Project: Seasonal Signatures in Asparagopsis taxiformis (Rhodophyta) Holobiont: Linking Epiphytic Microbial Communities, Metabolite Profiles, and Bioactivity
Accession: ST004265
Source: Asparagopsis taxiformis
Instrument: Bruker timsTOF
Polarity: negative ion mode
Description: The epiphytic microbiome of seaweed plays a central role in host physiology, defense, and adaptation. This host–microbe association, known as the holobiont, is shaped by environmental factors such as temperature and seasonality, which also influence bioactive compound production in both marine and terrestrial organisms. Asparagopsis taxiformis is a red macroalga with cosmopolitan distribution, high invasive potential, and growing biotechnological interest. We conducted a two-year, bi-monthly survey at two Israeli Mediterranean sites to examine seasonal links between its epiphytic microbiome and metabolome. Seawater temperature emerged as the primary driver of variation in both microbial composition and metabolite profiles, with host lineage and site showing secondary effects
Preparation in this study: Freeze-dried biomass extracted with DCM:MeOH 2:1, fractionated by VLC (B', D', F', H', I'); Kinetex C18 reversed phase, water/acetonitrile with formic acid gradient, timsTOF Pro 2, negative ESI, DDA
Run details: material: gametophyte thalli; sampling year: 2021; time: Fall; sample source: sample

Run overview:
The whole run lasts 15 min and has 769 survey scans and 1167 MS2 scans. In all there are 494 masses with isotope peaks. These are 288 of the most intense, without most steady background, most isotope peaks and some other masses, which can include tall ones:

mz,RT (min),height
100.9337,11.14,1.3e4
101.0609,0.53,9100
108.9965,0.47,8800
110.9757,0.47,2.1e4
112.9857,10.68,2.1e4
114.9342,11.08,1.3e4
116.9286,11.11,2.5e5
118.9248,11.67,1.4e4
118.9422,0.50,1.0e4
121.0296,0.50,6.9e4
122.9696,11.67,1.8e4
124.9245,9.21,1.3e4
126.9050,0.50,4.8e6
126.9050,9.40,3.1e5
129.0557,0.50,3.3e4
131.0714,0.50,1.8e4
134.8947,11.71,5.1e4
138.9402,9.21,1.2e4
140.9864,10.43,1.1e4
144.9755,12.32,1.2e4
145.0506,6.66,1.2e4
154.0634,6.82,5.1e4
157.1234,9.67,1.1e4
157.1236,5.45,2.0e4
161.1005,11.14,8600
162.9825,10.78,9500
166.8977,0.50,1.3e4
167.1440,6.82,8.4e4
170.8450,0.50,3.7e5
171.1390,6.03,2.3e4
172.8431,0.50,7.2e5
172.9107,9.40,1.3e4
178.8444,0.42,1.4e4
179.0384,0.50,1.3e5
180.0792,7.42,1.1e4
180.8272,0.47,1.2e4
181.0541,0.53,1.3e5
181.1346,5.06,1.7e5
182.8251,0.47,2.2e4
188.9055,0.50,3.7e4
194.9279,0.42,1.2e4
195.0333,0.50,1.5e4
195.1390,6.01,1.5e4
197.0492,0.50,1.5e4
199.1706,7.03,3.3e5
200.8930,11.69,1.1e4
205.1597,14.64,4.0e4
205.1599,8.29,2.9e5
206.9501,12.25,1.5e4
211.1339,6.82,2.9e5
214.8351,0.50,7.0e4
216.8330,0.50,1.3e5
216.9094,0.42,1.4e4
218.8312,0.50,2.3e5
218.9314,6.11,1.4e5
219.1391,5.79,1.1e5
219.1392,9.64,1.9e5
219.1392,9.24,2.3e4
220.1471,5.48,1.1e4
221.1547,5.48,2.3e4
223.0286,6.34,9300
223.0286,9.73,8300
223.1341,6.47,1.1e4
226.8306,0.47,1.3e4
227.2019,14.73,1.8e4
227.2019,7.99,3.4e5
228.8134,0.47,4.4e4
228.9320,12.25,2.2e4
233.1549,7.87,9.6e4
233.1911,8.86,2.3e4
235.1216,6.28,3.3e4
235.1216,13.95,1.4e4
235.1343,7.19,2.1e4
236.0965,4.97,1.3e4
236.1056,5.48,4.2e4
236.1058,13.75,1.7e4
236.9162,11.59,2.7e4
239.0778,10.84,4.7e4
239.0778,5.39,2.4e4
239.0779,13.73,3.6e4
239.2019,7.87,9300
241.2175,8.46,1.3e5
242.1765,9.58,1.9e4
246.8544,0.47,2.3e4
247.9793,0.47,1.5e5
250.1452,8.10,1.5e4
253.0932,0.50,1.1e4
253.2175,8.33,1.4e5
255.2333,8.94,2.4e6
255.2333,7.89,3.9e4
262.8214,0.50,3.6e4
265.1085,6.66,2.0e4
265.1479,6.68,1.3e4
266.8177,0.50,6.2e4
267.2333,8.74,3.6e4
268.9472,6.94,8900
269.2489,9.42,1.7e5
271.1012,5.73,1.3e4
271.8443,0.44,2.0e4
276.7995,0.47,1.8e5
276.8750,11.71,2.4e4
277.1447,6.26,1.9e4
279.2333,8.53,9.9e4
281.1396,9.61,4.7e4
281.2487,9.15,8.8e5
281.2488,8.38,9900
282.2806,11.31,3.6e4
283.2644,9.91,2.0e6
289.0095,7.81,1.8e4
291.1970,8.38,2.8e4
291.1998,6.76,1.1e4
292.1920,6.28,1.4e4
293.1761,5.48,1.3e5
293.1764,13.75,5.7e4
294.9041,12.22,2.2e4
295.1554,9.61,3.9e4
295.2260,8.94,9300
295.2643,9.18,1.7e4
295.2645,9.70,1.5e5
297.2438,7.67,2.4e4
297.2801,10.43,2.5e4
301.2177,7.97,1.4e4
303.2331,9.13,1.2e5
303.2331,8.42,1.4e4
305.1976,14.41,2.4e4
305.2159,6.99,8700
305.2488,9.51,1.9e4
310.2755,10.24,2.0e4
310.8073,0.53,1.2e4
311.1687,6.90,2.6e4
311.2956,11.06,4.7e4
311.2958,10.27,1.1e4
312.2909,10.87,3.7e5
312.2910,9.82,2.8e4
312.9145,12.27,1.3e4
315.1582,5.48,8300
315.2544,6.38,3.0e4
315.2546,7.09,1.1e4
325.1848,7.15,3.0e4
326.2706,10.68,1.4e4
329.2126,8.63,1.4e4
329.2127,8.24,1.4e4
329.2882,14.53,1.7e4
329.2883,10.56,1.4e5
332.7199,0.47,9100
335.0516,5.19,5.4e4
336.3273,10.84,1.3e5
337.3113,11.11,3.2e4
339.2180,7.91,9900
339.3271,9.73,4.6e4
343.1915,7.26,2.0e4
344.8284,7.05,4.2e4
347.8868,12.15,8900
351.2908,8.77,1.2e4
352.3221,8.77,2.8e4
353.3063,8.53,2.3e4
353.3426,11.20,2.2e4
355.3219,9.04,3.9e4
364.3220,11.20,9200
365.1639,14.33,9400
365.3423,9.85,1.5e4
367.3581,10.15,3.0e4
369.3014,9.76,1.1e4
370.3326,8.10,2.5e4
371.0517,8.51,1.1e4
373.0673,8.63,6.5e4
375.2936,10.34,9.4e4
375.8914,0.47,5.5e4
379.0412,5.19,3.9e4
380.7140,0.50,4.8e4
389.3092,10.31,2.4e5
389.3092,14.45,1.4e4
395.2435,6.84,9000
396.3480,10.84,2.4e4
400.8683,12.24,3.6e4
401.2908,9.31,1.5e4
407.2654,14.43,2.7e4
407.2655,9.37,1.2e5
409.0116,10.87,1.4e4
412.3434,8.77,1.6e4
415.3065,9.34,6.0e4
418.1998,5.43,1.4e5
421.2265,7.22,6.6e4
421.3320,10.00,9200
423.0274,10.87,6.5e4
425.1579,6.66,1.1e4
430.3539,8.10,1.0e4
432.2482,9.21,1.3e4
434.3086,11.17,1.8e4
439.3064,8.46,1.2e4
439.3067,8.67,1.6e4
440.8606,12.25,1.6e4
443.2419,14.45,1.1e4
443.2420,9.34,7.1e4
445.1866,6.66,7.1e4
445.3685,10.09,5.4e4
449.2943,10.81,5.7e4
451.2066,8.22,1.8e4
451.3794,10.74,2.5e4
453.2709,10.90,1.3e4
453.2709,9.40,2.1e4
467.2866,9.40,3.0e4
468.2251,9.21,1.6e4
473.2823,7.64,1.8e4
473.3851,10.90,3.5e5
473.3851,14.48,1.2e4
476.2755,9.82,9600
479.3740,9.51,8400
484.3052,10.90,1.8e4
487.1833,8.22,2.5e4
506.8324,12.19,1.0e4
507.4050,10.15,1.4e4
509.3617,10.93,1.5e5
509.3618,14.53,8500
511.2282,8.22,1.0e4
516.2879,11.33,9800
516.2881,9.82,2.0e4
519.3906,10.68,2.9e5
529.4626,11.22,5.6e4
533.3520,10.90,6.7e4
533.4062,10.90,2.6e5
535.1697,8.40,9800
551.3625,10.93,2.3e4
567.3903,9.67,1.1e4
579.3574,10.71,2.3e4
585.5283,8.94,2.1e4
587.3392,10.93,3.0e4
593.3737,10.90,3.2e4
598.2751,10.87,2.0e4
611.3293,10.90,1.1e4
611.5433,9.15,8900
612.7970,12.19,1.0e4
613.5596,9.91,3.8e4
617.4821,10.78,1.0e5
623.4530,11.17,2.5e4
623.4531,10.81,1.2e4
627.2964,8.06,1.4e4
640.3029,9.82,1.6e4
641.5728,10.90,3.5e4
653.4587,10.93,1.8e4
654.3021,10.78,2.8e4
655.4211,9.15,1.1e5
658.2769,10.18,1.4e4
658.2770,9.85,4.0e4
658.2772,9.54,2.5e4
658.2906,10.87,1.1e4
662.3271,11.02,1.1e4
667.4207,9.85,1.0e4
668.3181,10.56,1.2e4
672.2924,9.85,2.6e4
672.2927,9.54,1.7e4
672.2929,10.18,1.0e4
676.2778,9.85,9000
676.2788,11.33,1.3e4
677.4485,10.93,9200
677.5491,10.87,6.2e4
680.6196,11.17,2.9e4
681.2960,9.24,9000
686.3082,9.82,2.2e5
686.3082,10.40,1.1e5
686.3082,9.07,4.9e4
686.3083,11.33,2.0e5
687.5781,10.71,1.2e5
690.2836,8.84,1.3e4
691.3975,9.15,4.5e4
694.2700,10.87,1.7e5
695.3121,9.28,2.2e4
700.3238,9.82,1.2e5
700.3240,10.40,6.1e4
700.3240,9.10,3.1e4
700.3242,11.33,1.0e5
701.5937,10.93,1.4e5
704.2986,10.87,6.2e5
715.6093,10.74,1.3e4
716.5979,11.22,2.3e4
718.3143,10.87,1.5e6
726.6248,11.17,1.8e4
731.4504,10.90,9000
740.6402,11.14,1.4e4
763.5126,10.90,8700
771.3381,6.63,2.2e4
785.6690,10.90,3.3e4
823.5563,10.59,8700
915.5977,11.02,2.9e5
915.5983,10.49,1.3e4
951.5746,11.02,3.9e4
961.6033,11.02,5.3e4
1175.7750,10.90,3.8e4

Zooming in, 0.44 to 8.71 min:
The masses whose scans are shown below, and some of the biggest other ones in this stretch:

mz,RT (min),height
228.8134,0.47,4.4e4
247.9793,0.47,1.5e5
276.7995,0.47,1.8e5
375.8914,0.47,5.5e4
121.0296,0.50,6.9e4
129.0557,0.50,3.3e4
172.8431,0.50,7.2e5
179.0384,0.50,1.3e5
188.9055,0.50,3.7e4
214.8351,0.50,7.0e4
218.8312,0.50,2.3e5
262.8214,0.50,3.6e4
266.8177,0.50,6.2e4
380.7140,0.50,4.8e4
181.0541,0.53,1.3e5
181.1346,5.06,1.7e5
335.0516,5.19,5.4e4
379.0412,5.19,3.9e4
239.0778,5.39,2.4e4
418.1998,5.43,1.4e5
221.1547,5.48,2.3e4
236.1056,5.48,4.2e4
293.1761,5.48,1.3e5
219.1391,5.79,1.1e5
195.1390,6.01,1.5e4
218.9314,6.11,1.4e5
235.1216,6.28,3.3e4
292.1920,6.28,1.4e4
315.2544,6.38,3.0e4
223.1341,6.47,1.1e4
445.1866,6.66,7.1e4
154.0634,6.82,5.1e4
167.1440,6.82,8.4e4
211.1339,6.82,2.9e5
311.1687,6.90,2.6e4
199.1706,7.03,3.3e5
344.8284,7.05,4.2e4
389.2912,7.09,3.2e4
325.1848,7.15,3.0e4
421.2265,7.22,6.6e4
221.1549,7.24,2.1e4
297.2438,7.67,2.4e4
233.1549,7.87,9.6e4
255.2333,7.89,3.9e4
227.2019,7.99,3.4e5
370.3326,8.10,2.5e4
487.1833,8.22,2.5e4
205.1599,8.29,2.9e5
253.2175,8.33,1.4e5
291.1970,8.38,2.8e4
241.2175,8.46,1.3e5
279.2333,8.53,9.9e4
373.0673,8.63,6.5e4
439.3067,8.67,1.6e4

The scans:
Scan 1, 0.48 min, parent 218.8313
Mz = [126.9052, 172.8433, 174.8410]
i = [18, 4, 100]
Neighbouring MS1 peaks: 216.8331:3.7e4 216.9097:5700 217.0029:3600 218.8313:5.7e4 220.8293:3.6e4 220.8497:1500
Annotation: Reads as inorganic or metal-containing ion. (p = 0.80)

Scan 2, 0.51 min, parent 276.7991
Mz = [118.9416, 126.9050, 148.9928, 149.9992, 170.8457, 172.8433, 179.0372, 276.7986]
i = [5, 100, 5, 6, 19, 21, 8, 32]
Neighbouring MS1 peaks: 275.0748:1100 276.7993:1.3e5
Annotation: Reads as inorganic or metal-containing ion. (p = 0.80)

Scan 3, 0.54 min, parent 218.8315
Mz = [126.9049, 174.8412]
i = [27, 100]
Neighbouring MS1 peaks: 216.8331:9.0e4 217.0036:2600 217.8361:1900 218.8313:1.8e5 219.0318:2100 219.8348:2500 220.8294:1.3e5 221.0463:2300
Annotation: Reads as inorganic or metal-containing ion. (p = 0.80)

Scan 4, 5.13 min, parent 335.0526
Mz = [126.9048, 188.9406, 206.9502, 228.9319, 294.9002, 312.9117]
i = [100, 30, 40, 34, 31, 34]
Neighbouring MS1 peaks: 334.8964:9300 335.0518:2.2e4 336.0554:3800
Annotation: Reads as inorganic or metal-containing ion. (p = 0.80)

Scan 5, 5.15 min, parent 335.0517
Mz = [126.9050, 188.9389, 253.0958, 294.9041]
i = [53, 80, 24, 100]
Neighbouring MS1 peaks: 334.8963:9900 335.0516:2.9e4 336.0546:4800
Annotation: Reads as inorganic or metal-containing ion. This scan alone may not settle the call. (p = 0.78)

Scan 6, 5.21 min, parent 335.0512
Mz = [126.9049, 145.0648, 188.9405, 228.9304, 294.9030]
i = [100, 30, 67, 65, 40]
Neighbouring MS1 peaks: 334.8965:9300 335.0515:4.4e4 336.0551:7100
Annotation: Reads as inorganic or metal-containing ion. (p = 0.80)

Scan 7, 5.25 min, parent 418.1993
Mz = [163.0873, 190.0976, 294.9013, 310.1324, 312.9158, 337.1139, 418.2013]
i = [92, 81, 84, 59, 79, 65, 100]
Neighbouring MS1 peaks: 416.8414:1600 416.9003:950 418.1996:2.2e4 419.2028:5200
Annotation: Ion formula probably C22H24N7O2-. This scan alone may not settle the call. (p = 0.84).
Peak formulas, by exact mass: 163.0873: C9H11N2O-; 190.0976: C8H10N6-•; 310.1324: C16H16N5O2-; 418.2013: C22H24N7O2- precursor

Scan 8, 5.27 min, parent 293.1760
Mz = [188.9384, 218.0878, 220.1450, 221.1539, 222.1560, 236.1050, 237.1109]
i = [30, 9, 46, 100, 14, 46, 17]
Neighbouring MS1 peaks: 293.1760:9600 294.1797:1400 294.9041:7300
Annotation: C17H25O4-; most likely C17H26O4 as [M-H]-. No structure assigned. (p = 0.73). Class: Prenol lipids. This scan alone may not settle the call.
Peak formulas, by exact mass: 221.1539: C14H21O2- loss of C3H4O2; 236.1050: C13H16O4-•
Possible structures for C17H26O4 [M-H]- (probability): 6-Gingerol, CCCCCC(O)CC(=O)CCc1ccc(O)c(OC)c1: 27%; Embelin, CCCCCCCC=CCCc1c(O)c(O)cc(O)c1O: 5%; other: 68%

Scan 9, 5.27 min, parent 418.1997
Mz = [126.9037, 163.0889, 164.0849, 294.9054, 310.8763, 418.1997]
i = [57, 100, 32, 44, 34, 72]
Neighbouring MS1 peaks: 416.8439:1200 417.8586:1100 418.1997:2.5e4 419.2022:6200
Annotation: Ion formula C22H24N7O2-; adduct and structure open. This scan alone may not settle the call.

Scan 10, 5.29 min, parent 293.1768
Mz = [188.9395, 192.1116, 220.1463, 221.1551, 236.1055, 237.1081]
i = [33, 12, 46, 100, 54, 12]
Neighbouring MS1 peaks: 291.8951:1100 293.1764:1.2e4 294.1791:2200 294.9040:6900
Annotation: [M-H]- of C17H26O4; a weak lead is CC(C)(C)C1=CC(O)(CCC(=O)O)C=C(C(C)(C)C)C1=O or something close to it. (p = 0.51).
Peak formulas, by exact mass: 220.1463: C14H20O2-•; 221.1551: C14H21O2- loss of C3H4O2; 236.1055: C13H16O4-•
Possible structures for C17H26O4 [M-H]- (probability): CC(C)(C)C1=CC(O)(CCC(=O)O)C=C(C(C)(C)C)C1=O: 44%; 2-(3,5-ditert-butyl-4-hydroxyphenoxy)propanoic acid, CC(Oc1cc(C(C)(C)C)c(O)c(C(C)(C)C)c1)C(=O)O: 10%; other: 46%

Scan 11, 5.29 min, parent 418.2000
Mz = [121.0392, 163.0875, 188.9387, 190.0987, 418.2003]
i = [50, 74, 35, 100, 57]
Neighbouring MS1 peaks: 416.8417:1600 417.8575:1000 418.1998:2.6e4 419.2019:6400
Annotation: C22H24N7O2-; most likely C22H25N7O2 as [M-H]-. No structure assigned. This scan alone may not settle the call. (p = 0.71).
Peak formulas, by exact mass: 163.0875: C9H11N2O-; 190.0987: C10H12N3O-; 418.2003: C22H24N7O2- precursor
Possible structures for C22H25N7O2 [M-H]- (probability): Cn1cc(-c2[nH]c3cc(NC(=O)C(N)C4CCCCC4)cc4c3c2C=NNC4=O)cn1: 28%; other: 72%

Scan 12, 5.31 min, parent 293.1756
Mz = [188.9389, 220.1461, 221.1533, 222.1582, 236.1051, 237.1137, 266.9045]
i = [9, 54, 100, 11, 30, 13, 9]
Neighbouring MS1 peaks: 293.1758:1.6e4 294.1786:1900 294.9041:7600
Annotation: Ion formula C17H25O4-; adduct and structure open. This scan alone may not settle the call.

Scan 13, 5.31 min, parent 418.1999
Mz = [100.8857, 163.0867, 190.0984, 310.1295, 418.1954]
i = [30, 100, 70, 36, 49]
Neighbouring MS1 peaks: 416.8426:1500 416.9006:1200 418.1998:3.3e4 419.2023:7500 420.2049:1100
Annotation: Ion formula probably C22H24N7O2-. (p = 0.60).
Peak formulas, by exact mass: 163.0867: C7H9N5-•; 190.0984: C10H12N3O-; 418.1954: C22H24N7O2- precursor
Possible structures for C22H25N7O2 [M-H]- (probability): Cn1cc(-c2[nH]c3cc(NC(=O)C(N)C4CCCCC4)cc4c3c2C=NNC4=O)cn1: 37%; other: 63%

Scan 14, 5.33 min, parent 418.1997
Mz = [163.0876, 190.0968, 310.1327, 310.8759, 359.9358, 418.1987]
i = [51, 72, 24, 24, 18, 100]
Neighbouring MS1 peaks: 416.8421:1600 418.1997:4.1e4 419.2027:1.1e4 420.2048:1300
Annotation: C22H24N7O2-; most likely C22H25N7O2 as [M-H]-. No structure assigned. This scan alone may not settle the call. (p = 0.71).
Peak formulas, by exact mass: 163.0876: C9H11N2O-; 190.0968: C8H10N6-•; 418.1987: C22H24N7O2- precursor
Possible structures for C22H25N7O2 [M-H]- (probability): Cn1cc(-c2[nH]c3cc(NC(=O)C(N)C4CCCCC4)cc4c3c2C=NNC4=O)cn1: 28%; other: 72%

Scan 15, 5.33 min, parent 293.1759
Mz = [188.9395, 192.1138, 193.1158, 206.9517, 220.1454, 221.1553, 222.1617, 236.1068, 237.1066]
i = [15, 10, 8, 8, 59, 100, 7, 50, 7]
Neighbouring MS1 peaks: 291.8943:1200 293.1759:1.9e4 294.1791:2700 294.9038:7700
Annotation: Ion formula C17H25O4-; adduct and structure open. This scan alone may not settle the call.

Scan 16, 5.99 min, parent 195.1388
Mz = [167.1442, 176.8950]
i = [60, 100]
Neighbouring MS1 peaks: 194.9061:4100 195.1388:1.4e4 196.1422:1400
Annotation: Ion formula probably C12H19O2-. Much of the strong signal is not assigned to this ion.

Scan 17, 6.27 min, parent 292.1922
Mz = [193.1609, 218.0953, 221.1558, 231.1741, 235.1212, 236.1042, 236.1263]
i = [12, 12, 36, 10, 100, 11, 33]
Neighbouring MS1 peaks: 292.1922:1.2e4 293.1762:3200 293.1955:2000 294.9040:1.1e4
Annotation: C17H26NO3-; most likely C17H27NO3 as [M-H]-. No structure assigned. (p = 0.96).
Peak formulas, by exact mass: 193.1609: C13H21O- loss of C4H5NO2; 218.0953: C13H14O3-•; 235.1212: C13H17NO3-•

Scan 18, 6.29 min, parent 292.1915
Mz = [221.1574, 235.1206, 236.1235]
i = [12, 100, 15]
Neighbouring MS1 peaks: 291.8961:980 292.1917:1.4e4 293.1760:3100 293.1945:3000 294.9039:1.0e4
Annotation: C17H26NO3-; most likely C17H27NO3 as [M-H]-. No structure assigned. (p = 0.97).
Peak formulas, by exact mass: 235.1206: C13H17NO3-•

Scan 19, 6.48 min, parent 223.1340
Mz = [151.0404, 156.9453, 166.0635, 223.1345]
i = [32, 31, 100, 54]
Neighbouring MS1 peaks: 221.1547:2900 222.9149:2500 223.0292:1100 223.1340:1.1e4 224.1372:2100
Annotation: C13H19O3-; most likely C13H20O3 as [M-H]-. No structure assigned. (p = 0.96).
Peak formulas, by exact mass: 151.0404: C8H7O3- loss of C5H12; 166.0635: C9H10O3-•; 223.1345: C13H19O3- precursor

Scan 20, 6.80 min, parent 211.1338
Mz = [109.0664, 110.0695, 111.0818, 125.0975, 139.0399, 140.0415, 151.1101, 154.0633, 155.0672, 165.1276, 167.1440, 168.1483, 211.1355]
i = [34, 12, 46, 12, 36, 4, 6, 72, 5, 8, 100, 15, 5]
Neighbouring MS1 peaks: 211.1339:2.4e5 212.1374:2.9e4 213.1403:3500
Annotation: Ion formula C12H19O3-; adduct and structure open. (p = 1.00).
Peak formulas, by exact mass: 109.0664: C7H9O-; 111.0818: C7H11O-; 125.0975: C8H13O- loss of C4H6O2; 139.0399: C7H7O3- loss of C5H12; 154.0633: C8H10O3-•; 165.1276: C11H17O- loss of CH2O2; 167.1440: C11H19O- loss of CO2; 211.1355: C12H19O3- precursor

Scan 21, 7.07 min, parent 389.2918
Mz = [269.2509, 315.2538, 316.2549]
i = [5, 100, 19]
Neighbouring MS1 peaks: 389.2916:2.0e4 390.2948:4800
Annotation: Ion formula C21H41O6-; adduct and structure open. (p = 0.97). Class: Fatty Acyls.
Peak formulas, by exact mass: 315.2538: C18H35O4- loss of C3H6O2

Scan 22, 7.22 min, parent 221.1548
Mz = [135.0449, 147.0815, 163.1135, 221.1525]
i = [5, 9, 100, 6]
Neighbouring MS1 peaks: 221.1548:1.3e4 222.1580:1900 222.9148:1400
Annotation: C14H21O2-; most likely C14H22O2 as [M-H]-. No structure assigned. (p = 0.90).
Peak formulas, by exact mass: 135.0449: C8H7O2- loss of C6H14; 147.0815: C10H11O- loss of C4H10O; 163.1135: C11H15O- loss of C3H6O; 221.1525: C14H21O2- precursor

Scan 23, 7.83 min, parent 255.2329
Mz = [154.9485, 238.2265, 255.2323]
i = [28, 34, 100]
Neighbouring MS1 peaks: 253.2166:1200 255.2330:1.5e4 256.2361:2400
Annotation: Ion formula C16H31O2-; adduct and structure open. May be an in-source fragment.

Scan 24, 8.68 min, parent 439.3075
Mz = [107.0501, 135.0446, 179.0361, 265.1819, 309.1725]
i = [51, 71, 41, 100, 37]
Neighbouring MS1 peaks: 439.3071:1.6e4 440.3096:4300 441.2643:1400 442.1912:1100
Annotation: C25H43O6-; most likely C25H44O6 as [M-H]-. No structure assigned. (p = 0.92).
Peak formulas, by exact mass: 107.0501: C7H7O-; 135.0446: C8H7O2-; 265.1819: C16H25O3-

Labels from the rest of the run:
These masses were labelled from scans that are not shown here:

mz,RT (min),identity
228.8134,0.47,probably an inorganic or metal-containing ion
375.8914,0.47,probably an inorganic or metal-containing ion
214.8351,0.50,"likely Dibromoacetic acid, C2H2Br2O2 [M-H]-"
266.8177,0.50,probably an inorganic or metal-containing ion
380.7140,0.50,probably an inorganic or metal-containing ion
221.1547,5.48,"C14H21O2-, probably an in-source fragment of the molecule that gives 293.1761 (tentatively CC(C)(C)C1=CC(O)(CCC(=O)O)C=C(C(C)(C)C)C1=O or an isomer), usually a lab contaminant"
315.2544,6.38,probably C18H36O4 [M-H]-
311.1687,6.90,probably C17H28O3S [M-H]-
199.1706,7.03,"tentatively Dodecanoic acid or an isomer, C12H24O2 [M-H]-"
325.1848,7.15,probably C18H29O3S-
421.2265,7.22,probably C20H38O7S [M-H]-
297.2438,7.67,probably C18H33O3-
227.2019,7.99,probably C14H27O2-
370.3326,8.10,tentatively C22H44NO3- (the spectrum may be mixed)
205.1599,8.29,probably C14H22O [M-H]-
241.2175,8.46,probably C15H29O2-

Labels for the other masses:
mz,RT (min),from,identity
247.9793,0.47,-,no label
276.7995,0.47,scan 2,probably an inorganic or metal-containing ion
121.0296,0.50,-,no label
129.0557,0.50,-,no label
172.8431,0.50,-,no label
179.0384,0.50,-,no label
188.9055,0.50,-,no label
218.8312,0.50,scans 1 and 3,probably an inorganic or metal-containing ion
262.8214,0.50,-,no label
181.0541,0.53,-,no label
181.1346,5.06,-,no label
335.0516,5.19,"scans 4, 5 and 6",probably an inorganic or metal-containing ion
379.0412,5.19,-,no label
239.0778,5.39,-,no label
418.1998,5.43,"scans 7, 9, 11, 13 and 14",probably C22H25N7O2 [M-H]-
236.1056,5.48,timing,"probably an in-source fragment of the molecule that gives 293.1761 (tentatively CC(C)(C)C1=CC(O)(CCC(=O)O)C=C(C(C)(C)C)C1=O or an isomer), usually a lab contaminant"
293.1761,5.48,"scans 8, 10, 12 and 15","tentatively CC(C)(C)C1=CC(O)(CCC(=O)O)C=C(C(C)(C)C)C1=O or an isomer, C17H26O4 [M-H]-, usually a lab contaminant"
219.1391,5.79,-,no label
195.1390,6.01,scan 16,tentatively C12H19O2- (the spectrum may be mixed)
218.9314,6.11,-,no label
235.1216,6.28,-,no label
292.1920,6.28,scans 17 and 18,probably C17H27NO3 [M-H]-
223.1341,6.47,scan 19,probably C13H20O3 [M-H]-
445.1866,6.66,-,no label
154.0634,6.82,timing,probably an in-source fragment of the molecule that gives 211.1339 (C12H19O3-)
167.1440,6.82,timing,probably an in-source fragment of the molecule that gives 211.1339 (C12H19O3-)
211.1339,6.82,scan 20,C12H19O3-
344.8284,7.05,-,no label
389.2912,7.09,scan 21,C21H41O6-
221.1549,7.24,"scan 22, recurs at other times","probably C14H22O2 [M-H]- (perhaps background, or a peak's tail)"
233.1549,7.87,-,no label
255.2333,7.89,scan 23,probably C16H31O2-
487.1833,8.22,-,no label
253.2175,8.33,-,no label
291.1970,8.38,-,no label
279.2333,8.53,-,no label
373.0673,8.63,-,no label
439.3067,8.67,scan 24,probably C25H44O6 [M-H]-

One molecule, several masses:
- At 5.48 min, 3 masses probably come from one molecule, tentatively CC(C)(C)C1=CC(O)(CCC(=O)O)C=C(C(C)(C)C)C1=O or an isomer (C17H26O4), usually a lab contaminant: 293.1761 [M-H]-, 221.1547 fragment and 236.1056 fragment.